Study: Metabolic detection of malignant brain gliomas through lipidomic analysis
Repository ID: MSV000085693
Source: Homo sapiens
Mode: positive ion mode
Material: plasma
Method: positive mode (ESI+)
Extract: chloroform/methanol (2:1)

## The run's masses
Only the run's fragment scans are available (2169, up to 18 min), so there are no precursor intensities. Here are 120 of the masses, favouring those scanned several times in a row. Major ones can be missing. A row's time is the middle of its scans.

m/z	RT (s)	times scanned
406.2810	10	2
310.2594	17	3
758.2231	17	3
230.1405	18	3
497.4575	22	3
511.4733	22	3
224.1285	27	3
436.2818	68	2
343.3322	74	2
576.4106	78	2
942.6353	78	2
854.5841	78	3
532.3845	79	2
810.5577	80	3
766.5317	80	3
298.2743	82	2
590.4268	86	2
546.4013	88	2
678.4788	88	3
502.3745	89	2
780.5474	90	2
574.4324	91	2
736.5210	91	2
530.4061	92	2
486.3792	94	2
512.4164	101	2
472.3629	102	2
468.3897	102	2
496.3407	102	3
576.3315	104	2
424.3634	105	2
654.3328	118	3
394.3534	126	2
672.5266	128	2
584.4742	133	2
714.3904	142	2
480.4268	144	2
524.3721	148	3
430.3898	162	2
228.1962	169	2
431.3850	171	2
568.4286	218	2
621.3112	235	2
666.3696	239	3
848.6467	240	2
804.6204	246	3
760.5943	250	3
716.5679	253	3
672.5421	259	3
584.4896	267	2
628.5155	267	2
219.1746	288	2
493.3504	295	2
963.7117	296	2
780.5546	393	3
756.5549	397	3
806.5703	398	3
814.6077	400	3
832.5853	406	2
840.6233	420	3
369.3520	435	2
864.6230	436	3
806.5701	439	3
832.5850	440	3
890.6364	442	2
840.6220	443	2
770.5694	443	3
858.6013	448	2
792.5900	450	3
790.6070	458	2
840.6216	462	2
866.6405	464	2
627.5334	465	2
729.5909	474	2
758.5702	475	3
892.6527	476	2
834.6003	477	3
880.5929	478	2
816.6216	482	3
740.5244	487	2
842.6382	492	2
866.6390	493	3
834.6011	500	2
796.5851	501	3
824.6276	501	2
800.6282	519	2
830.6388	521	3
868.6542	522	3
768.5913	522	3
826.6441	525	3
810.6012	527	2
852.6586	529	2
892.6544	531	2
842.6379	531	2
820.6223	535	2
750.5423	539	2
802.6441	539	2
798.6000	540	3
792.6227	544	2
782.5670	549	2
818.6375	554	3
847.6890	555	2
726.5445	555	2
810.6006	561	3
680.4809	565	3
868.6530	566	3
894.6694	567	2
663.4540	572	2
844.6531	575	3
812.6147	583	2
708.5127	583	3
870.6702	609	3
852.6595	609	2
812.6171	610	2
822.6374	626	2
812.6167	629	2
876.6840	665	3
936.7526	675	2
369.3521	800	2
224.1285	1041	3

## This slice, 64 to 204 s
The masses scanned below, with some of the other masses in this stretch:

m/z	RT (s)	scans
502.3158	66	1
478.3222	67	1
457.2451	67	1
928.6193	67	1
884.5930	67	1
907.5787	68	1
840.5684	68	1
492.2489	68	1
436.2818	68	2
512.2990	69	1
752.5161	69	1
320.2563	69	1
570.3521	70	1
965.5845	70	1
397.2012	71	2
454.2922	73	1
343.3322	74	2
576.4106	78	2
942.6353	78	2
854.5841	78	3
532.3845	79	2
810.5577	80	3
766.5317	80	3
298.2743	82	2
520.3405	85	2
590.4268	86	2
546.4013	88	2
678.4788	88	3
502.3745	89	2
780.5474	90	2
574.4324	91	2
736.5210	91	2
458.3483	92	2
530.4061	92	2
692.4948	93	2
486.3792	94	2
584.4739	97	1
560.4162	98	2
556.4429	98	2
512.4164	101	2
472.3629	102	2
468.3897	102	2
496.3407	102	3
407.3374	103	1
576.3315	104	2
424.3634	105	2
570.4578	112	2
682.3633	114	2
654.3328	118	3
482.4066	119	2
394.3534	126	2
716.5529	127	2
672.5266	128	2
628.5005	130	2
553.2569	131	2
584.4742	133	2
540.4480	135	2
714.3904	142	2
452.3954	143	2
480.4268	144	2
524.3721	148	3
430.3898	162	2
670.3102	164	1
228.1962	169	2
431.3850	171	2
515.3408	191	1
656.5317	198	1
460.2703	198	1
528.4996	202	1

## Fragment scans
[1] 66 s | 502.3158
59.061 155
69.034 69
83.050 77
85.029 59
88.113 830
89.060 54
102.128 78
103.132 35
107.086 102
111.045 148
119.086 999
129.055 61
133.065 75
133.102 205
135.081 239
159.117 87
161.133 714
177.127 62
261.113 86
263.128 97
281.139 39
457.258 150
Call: Composition C29H44NO6+; not identified further. This scan alone may not settle the call.
Peaks:
69.034 C4H5O+
83.050 C5H7O+
85.029 C4H5O2+
107.086 C8H11+
111.045 C6H7O2+
119.086 C9H11+
129.055 C6H9O3+
133.065 C9H9O+
133.102 C10H13+
135.081 C9H11O+
159.117 C12H15+
161.133 C12H17+
177.127 C12H17O+
261.113 C15H17O4+
263.128 C15H19O4+

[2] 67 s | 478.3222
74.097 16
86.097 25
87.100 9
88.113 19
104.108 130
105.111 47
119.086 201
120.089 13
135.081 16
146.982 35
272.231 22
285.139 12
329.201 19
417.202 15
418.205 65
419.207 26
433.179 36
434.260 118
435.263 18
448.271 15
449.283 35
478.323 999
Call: C33H40N3+; most likely C33H39N3 as [M+H]+. No structure assigned. Likely class: Benzene and substituted derivatives. This scan alone may not settle the call.
Possible structures (probability):
0.35 CCN=C1C=CC(=C(c2ccc(N(CC)CC)cc2)c2ccc(N(CC)CC)cc2)c2ccccc21 as [M+H]+
0.08 cascade blue, CCNc1cc(C(=C2C=CC(=[N+](CC)CC)C=C2)c2ccc(N(CC)CC)cc2)cc2ccccc12 as [M]+
0.57 none of these
Peaks:
74.097 C4H12N+
86.097 C5H12N+
88.113 C5H14N+
119.086 C9H11+
285.139 C20H17N2+
434.260 C30H32N3+ (loss of C3H8)
449.283 C31H35N3+•
478.323 precursor

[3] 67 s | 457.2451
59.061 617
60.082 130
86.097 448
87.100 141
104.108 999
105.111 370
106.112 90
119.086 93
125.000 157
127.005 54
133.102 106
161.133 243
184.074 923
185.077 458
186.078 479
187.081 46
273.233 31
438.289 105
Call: By mass alone: 161.133 C12H17+, 133.102 C10H13+, 119.086 C9H11+, 104.108 C5H14NO+, 86.097 C5H12N+, 60.082 C3H10N+, 59.061 C2H7N2+. Possible markers: 104.108 (choline). No confident formula. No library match.

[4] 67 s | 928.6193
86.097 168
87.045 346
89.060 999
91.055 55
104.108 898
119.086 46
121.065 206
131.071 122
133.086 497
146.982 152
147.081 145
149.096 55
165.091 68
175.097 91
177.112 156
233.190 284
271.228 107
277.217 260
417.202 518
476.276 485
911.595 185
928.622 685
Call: Best ion formula, uncertain: C46H90NO17+. This scan alone may not settle the call.
Peaks:
87.045 C4H7O2+
89.060 C4H9O2+
91.055 C7H7+
119.086 C9H11+
121.065 C8H9O+
131.071 C6H11O3+
133.086 C6H13O3+
147.081 C10H11O+
149.096 C10H13O+
165.091 C10H13O2+
175.097 C8H15O4+
177.112 C8H17O4+
233.190 C16H25O+
271.228 C16H31O3+
277.217 C18H29O2+
417.202 C19H31NO9+•
911.595 C46H87O17+ (loss of NH3)
928.622 precursor

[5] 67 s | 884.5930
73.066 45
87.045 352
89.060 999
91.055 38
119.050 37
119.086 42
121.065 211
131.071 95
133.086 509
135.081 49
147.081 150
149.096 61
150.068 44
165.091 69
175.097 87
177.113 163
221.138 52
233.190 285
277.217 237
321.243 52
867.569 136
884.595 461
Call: [M+NH4]+ of C44H82O16; best candidate, uncertain: CC(C)(C)CC(C)(C)c1ccc(OCCOCCOCCOCCOCCOCCOCCOCCOCCOCCOCCOCCOCCOCCOCCO)cc1.
Possible structures for C44H82O16 [M+NH4]+ (probability):
0.56 CC(C)(C)CC(C)(C)c1ccc(OCCOCCOCCOCCOCCOCCOCCOCCOCCOCCOCCOCCOCCOCCOCCO)cc1
0.44 none of these
Peaks:
73.066 C4H9O+
87.045 C4H7O2+
89.060 C4H9O2+
119.086 C9H11+
121.065 C8H9O+
131.071 C6H11O3+
133.086 C6H13O3+
135.081 C9H11O+
147.081 C10H11O+
149.096 C10H13O+
165.091 C10H13O2+
175.097 C8H15O4+
177.113 C8H17O4+
233.190 C16H25O+
277.217 C18H29O2+
321.243 C20H33O3+
867.569 C44H83O16+ (loss of NH3)
884.595 precursor

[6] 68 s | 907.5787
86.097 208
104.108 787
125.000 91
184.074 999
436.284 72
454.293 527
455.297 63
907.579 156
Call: Best ion formula, uncertain: C42H89N2O14P2+.
Peaks:
86.097 C5H12N+
104.108 C5H14NO+
125.000 C2H6O4P+
184.074 C5H15NO4P+
436.284 C21H43NO6P+
907.579 precursor

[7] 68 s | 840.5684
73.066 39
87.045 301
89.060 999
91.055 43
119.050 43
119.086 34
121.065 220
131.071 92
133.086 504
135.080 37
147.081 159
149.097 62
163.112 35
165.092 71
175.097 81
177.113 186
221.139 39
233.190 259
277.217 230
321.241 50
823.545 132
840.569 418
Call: C42H82NO15+; most likely C42H78O15 as [M+NH4]+. No structure assigned.
Peaks:
87.045 C4H7O2+
89.060 C4H9O2+
91.055 C7H7+
119.050 C8H7O+
121.065 C8H9O+
131.071 C6H11O3+
133.086 C6H13O3+
147.081 C10H11O+
149.097 C10H13O+
165.092 C10H13O2+
175.097 C8H15O4+
177.113 C8H17O4+
233.190 C16H25O+
277.217 C18H29O2+
823.545 C42H79O15+ (loss of NH3)
840.569 precursor

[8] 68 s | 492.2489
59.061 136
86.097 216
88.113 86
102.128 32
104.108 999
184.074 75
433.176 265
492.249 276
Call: Likely the lipid LPC 13:0 (C21H44NO7P, [M+K]+).
Peaks:
86.097 C5H12N+
88.113 C5H14N+
104.108 C5H14NO+
433.176 C18H35KO7P+ (loss of C3H9N)
492.249 precursor

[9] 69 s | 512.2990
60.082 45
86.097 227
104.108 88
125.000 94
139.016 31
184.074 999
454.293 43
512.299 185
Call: A weak lead: PC 15:0;O, C23H46NO9P, [M+H]+.
Peaks:
60.082 C3H10N+
86.097 C5H12N+
104.108 C5H14NO+
125.000 C2H6O4P+
184.074 C5H15NO4P+
512.299 precursor

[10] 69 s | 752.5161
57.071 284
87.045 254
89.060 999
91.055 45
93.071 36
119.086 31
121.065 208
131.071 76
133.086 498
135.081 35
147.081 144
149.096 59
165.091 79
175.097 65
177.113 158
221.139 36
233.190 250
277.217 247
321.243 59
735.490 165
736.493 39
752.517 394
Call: [M+NH4]+ of C38H70O13, probably CC(C)(C)CC(C)(C)c1ccc(OCCOCCOCCOCCOCCOCCOCCOCCOCCOCCOCCOCCO)cc1. Likely class: Benzene and substituted derivatives.
Possible structures for C38H70O13 [M+NH4]+ (probability):
0.74 CC(C)(C)CC(C)(C)c1ccc(OCCOCCOCCOCCOCCOCCOCCOCCOCCOCCOCCOCCO)cc1
0.04 CCCCCCCCc1ccc(OCCOCCOCCOCCOCCOCCOCCOCCOCCOCCOCCOCCO)cc1
0.22 none of these
Peaks:
57.071 C4H9+
87.045 C4H7O2+
89.060 C4H9O2+
91.055 C7H7+
121.065 C8H9O+
131.071 C6H11O3+
133.086 C6H13O3+
147.081 C10H11O+
149.096 C10H13O+
165.091 C10H13O2+
175.097 C8H15O4+
177.113 C8H17O4+
233.190 C16H25O+
277.217 C18H29O2+
321.243 C20H33O3+
735.490 C38H71O13+ (loss of NH3)
752.517 precursor

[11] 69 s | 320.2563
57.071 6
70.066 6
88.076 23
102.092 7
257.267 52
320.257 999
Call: Composition C18H35NNaO2+; not identified further. Another ion of the same compound would help confirm this.

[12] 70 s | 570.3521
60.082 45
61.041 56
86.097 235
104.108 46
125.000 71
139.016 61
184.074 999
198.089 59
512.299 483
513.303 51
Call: By mass alone: 86.097 C5H12N+. Candidate ion formulas, none certain: C30H49N3NaO6+, score 0.17. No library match.

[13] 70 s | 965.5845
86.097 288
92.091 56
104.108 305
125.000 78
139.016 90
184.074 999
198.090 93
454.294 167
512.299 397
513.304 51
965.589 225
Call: By mass alone: 104.108 C5H14NO+, 86.097 C5H12N+. Possible markers: 104.108 (choline). No confident formula. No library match.

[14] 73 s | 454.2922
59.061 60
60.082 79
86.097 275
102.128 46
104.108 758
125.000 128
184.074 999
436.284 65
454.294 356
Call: Elutes with scan 8, and the two masses fit one molecule, C21H44NO7P, as [M+K]+ there and [M+H]+ here. [M+H]+ of LPC 13:0, C21H44NO7P (rule-based lipid annotation).
Peaks:
60.082 C3H10N+
86.097 C5H12N+
102.128 C6H16N+
104.108 C5H14NO+
125.000 C2H6O4P+
184.074 C5H15NO4P+
436.284 C21H43NO6P+ (loss of H2O)
454.294 precursor

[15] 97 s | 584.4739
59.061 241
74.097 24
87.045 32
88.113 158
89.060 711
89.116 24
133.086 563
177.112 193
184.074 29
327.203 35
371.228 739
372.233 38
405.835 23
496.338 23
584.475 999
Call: Composition C30H66NO9+; not identified further.
Peaks:
87.045 C4H7O2+
89.060 C4H9O2+
133.086 C6H13O3+
177.112 C8H17O4+
327.203 C14H31O8+
371.228 C16H35O9+
584.475 precursor

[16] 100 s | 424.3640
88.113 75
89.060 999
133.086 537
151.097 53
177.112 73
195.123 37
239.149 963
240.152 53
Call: Likely Laureth-5, CCCCCCCCCCCCOCCOCCOCCOCCOCCO or a close isomer (C22H46O6, [M+NH4]+). Likely class: Organooxygen compounds.
Possible structures for C22H46O6 [M+NH4]+ (probability):
0.49 Laureth-5, CCCCCCCCCCCCOCCOCCOCCOCCOCCO
0.17 CCCCCCCCCCC(C)OCCOCCOCCOCCOCCO
0.09 CCCCCCCCCC(CC)OCCOCCOCCOCCOCCO
0.04 CCCCCCCC(CCCC)OCCOCCOCCOCCOCCO
0.21 none of these
Peaks:
151.097 C6H15O4+
239.149 C10H23O6+

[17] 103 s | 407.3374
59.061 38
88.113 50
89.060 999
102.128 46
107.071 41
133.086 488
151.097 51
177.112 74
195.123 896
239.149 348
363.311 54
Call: Elutes with scan 16, and the two masses fit one molecule, C22H46O6, as [M+NH4]+ there and [M+H]+ here. Level 3: C22H46O6 | [M+H]+ | Laureth-5 or isomer | C(COCCOCCOCCO)OCCOCCCCCCCCCCCC Chain isomers are possible.
Peaks:
151.097 C6H15O4+
195.123 C8H19O5+
239.149 C10H23O6+

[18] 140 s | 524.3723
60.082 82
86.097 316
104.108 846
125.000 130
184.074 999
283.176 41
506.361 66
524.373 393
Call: Fragments are those of a lysophosphatidylcholine. Mass fits LPC 18:0, C26H54NO7P, as [M+H]+.
Peaks:
60.082 C3H10N+
86.097 C5H12N+
104.108 C5H14NO+
125.000 C2H6O4P+
184.074 C5H15NO4P+
506.361 C26H53NO6P+ (loss of H2O)
524.373 precursor

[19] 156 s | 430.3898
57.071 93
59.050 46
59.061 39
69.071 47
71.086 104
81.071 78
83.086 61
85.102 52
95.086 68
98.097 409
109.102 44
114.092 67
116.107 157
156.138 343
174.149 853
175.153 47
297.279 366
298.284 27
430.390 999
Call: C25H52NO4+; most likely C25H51NO4 as [M+H]+. No structure assigned.
Possible structures for C25H51NO4 [M+H]+ (probability):
0.19 CCCCCCCCCCCCCCCC(=O)OC(C)CN(CC(C)O)CC(C)O (in silico)
0.81 none of these
Peaks:
57.071 C4H9+
59.050 C3H7O+
69.071 C5H9+
71.086 C5H11+
81.071 C6H9+
83.086 C6H11+
85.102 C6H13+
95.086 C7H11+
98.097 C6H12N+
109.102 C8H13+
114.092 C6H12NO+
116.107 C6H14NO+
156.138 C9H18NO+
174.149 C9H20NO2+
297.279 C19H37O2+
430.390 precursor

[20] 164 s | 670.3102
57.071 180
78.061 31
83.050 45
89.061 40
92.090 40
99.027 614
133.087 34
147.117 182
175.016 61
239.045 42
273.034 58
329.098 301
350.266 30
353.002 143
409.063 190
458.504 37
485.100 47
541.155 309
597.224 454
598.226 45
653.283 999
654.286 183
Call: Precursor ion composition C35H41FN9O2S+; no structure assigned.
Peaks:
57.071 C4H9+
83.050 C5H7O+
99.027 C5H7S+
147.117 C11H15+
597.224 C31H30FN8O2S+ (loss of C4H11N)
653.283 C35H38FN8O2S+ (loss of NH3)

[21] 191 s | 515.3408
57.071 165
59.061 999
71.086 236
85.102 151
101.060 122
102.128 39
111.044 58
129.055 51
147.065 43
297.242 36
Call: By mass alone: 129.055 C6H9O3+, 111.044 C6H7O2+, 101.060 C5H9O2+, 85.102 C6H13+, 71.086 C5H11+. No confident formula. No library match.

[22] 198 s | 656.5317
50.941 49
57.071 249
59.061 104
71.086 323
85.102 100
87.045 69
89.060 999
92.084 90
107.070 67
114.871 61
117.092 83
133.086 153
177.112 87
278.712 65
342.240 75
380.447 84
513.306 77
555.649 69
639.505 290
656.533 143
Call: [M+NH4]+ of C34H70O10; a weak lead is CCCCCCCCCCCCCCCCOCCOCCOCCOCCOCCOCCOCCOCCOCCO or something close to it. Likely class: Organooxygen compounds.
Peaks:
57.071 C4H9+
71.086 C5H11+
85.102 C6H13+
87.045 C4H7O2+
107.070 C4H11O3+
117.092 C6H13O2+
639.505 C34H71O10+ (loss of NH3)
656.533 precursor

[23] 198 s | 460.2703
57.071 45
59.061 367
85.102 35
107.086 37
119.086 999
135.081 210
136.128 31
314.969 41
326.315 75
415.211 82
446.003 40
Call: By mass alone: 135.081 C9H11O+, 119.086 C9H11+. No confident formula. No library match.

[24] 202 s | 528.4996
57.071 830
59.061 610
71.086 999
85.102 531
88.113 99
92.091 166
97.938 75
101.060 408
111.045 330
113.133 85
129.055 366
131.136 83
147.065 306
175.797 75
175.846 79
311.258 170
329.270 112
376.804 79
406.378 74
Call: C32H66NO4+; most likely C32H62O4 as [M+NH4]+. No structure assigned.
Possible structures for C32H62O4 [M+NH4]+ (probability):
0.16 bis(11-methyldodecyl) hexanedioate, CC(C)CCCCCCCCCCOC(=O)CCCCC(=O)OCCCCCCCCCCC(C)C
0.12 ditridecyl hexanedioate, CCCCCCCCCCCCCOC(=O)CCCCC(=O)OCCCCCCCCCCCCC
0.72 none of these
Peaks:
57.071 C4H9+
71.086 C5H11+
85.102 C6H13+
101.060 C5H9O2+
111.045 C6H7O2+
113.133 C8H17+
129.055 C6H9O3+
147.065 C6H11O4+
329.270 C19H37O4+

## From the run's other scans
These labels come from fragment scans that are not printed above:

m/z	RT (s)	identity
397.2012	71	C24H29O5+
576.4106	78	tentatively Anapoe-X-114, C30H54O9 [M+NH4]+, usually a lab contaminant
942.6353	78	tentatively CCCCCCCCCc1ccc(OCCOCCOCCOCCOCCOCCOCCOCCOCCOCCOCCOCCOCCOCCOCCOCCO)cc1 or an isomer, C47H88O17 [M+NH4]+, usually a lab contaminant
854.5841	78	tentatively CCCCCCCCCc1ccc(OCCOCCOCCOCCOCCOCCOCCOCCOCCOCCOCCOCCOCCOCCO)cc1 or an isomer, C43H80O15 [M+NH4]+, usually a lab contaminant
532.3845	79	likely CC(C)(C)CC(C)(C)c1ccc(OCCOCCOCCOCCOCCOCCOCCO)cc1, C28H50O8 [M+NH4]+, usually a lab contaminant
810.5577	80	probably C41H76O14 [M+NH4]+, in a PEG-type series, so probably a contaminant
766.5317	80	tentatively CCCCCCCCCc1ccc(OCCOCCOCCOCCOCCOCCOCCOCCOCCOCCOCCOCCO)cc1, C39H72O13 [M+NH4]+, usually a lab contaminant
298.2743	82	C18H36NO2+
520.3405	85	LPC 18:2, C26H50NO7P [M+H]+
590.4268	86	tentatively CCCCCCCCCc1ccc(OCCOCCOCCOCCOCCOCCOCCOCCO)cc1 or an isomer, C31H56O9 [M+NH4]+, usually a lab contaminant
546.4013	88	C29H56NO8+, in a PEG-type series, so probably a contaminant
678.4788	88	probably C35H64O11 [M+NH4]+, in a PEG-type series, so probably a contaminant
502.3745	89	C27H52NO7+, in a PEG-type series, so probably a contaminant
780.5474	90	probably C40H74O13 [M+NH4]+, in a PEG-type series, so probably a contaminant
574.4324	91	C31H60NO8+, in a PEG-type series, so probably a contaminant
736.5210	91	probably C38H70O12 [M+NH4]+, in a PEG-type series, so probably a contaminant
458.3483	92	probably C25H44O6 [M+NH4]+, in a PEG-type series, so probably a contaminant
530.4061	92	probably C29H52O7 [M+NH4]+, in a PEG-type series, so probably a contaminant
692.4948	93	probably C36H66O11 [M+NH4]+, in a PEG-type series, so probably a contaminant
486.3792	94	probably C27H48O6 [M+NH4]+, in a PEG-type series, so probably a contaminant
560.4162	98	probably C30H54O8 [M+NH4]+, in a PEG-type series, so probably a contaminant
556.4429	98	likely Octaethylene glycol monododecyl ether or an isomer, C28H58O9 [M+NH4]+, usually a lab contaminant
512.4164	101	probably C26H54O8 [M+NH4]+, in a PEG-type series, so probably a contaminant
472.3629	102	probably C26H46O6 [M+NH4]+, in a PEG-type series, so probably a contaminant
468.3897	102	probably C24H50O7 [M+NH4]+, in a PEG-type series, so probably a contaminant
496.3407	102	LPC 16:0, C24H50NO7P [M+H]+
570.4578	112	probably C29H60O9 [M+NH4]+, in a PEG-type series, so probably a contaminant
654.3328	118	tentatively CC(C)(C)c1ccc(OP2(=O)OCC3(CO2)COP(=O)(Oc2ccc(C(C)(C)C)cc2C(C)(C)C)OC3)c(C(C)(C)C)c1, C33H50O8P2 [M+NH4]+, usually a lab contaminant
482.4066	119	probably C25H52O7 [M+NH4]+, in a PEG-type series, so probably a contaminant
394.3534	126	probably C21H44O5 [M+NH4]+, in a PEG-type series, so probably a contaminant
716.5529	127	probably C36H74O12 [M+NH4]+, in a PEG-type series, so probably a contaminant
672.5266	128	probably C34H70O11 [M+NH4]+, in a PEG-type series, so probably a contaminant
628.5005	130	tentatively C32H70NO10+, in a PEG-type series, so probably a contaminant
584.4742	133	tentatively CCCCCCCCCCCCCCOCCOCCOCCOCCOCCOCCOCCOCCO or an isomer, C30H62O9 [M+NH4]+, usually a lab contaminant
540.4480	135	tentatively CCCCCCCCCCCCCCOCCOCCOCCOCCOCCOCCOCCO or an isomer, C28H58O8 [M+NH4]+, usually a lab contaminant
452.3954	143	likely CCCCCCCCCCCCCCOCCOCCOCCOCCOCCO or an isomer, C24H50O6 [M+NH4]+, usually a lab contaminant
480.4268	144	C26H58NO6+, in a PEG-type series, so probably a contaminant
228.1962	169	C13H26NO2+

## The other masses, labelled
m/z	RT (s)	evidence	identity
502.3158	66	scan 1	probably C29H44NO6+
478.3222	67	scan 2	probably C33H39N3 [M+H]+
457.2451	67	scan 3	unknown
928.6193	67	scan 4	tentatively C46H90NO17+, in a PEG-type series, so probably a contaminant
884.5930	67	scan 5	tentatively CC(C)(C)CC(C)(C)c1ccc(OCCOCCOCCOCCOCCOCCOCCOCCOCCOCCOCCOCCOCCOCCOCCO)cc1, C44H82O16 [M+NH4]+, usually a lab contaminant
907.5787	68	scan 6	tentatively C42H89N2O14P2+
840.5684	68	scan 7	probably C42H78O15 [M+NH4]+, in a PEG-type series, so probably a contaminant
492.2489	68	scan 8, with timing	probably [M+K]+ of the molecule that gives 454.2922 (LPC 13:0)
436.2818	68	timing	probably [M+H-H2O]+ of the molecule that gives 454.2922 (LPC 13:0)
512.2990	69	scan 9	tentatively PC 15:0;O, C23H46NO9P [M+H]+
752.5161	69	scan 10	likely CC(C)(C)CC(C)(C)c1ccc(OCCOCCOCCOCCOCCOCCOCCOCCOCCOCCOCCOCCO)cc1, C38H70O13 [M+NH4]+, usually a lab contaminant
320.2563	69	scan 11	probably C18H35NNaO2+
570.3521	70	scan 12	unknown
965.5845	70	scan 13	unknown
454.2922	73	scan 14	LPC 13:0, C21H44NO7P [M+H]+
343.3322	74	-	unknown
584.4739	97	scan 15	C30H66NO9+, in a PEG-type series, so probably a contaminant
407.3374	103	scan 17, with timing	probably [M+H]+ of the molecule that gives 424.3634 (likely Laureth-5 or an isomer), usually a lab contaminant
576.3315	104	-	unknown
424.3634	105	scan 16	likely Laureth-5 or an isomer, C22H46O6 [M+NH4]+, usually a lab contaminant
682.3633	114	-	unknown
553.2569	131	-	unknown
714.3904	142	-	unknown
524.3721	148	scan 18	LPC 18:0, C26H54NO7P [M+H]+
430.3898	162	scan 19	probably C25H51NO4 [M+H]+
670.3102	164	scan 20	C35H41FN9O2S+
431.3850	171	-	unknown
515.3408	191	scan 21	unknown
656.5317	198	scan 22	tentatively CCCCCCCCCCCCCCCCOCCOCCOCCOCCOCCOCCOCCOCCOCCO or an isomer, C34H70O10 [M+NH4]+, usually a lab contaminant
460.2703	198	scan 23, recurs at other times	unknown (perhaps background, or a peak's tail)
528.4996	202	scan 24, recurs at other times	probably C32H62O4 [M+NH4]+ (perhaps background, or a peak's tail)

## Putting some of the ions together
- At 73 s, 3 masses probably come from one molecule, LPC 13:0 (C21H44NO7P): 454.2922 [M+H]+, 492.2489 [M+K]+ and 436.2818 [M+H-H2O]+.
- At 105 s, 2 masses probably come from one molecule, likely Laureth-5 or an isomer (C22H46O6), usually a lab contaminant: 424.3634 [M+NH4]+ and 407.3374 [M+H]+.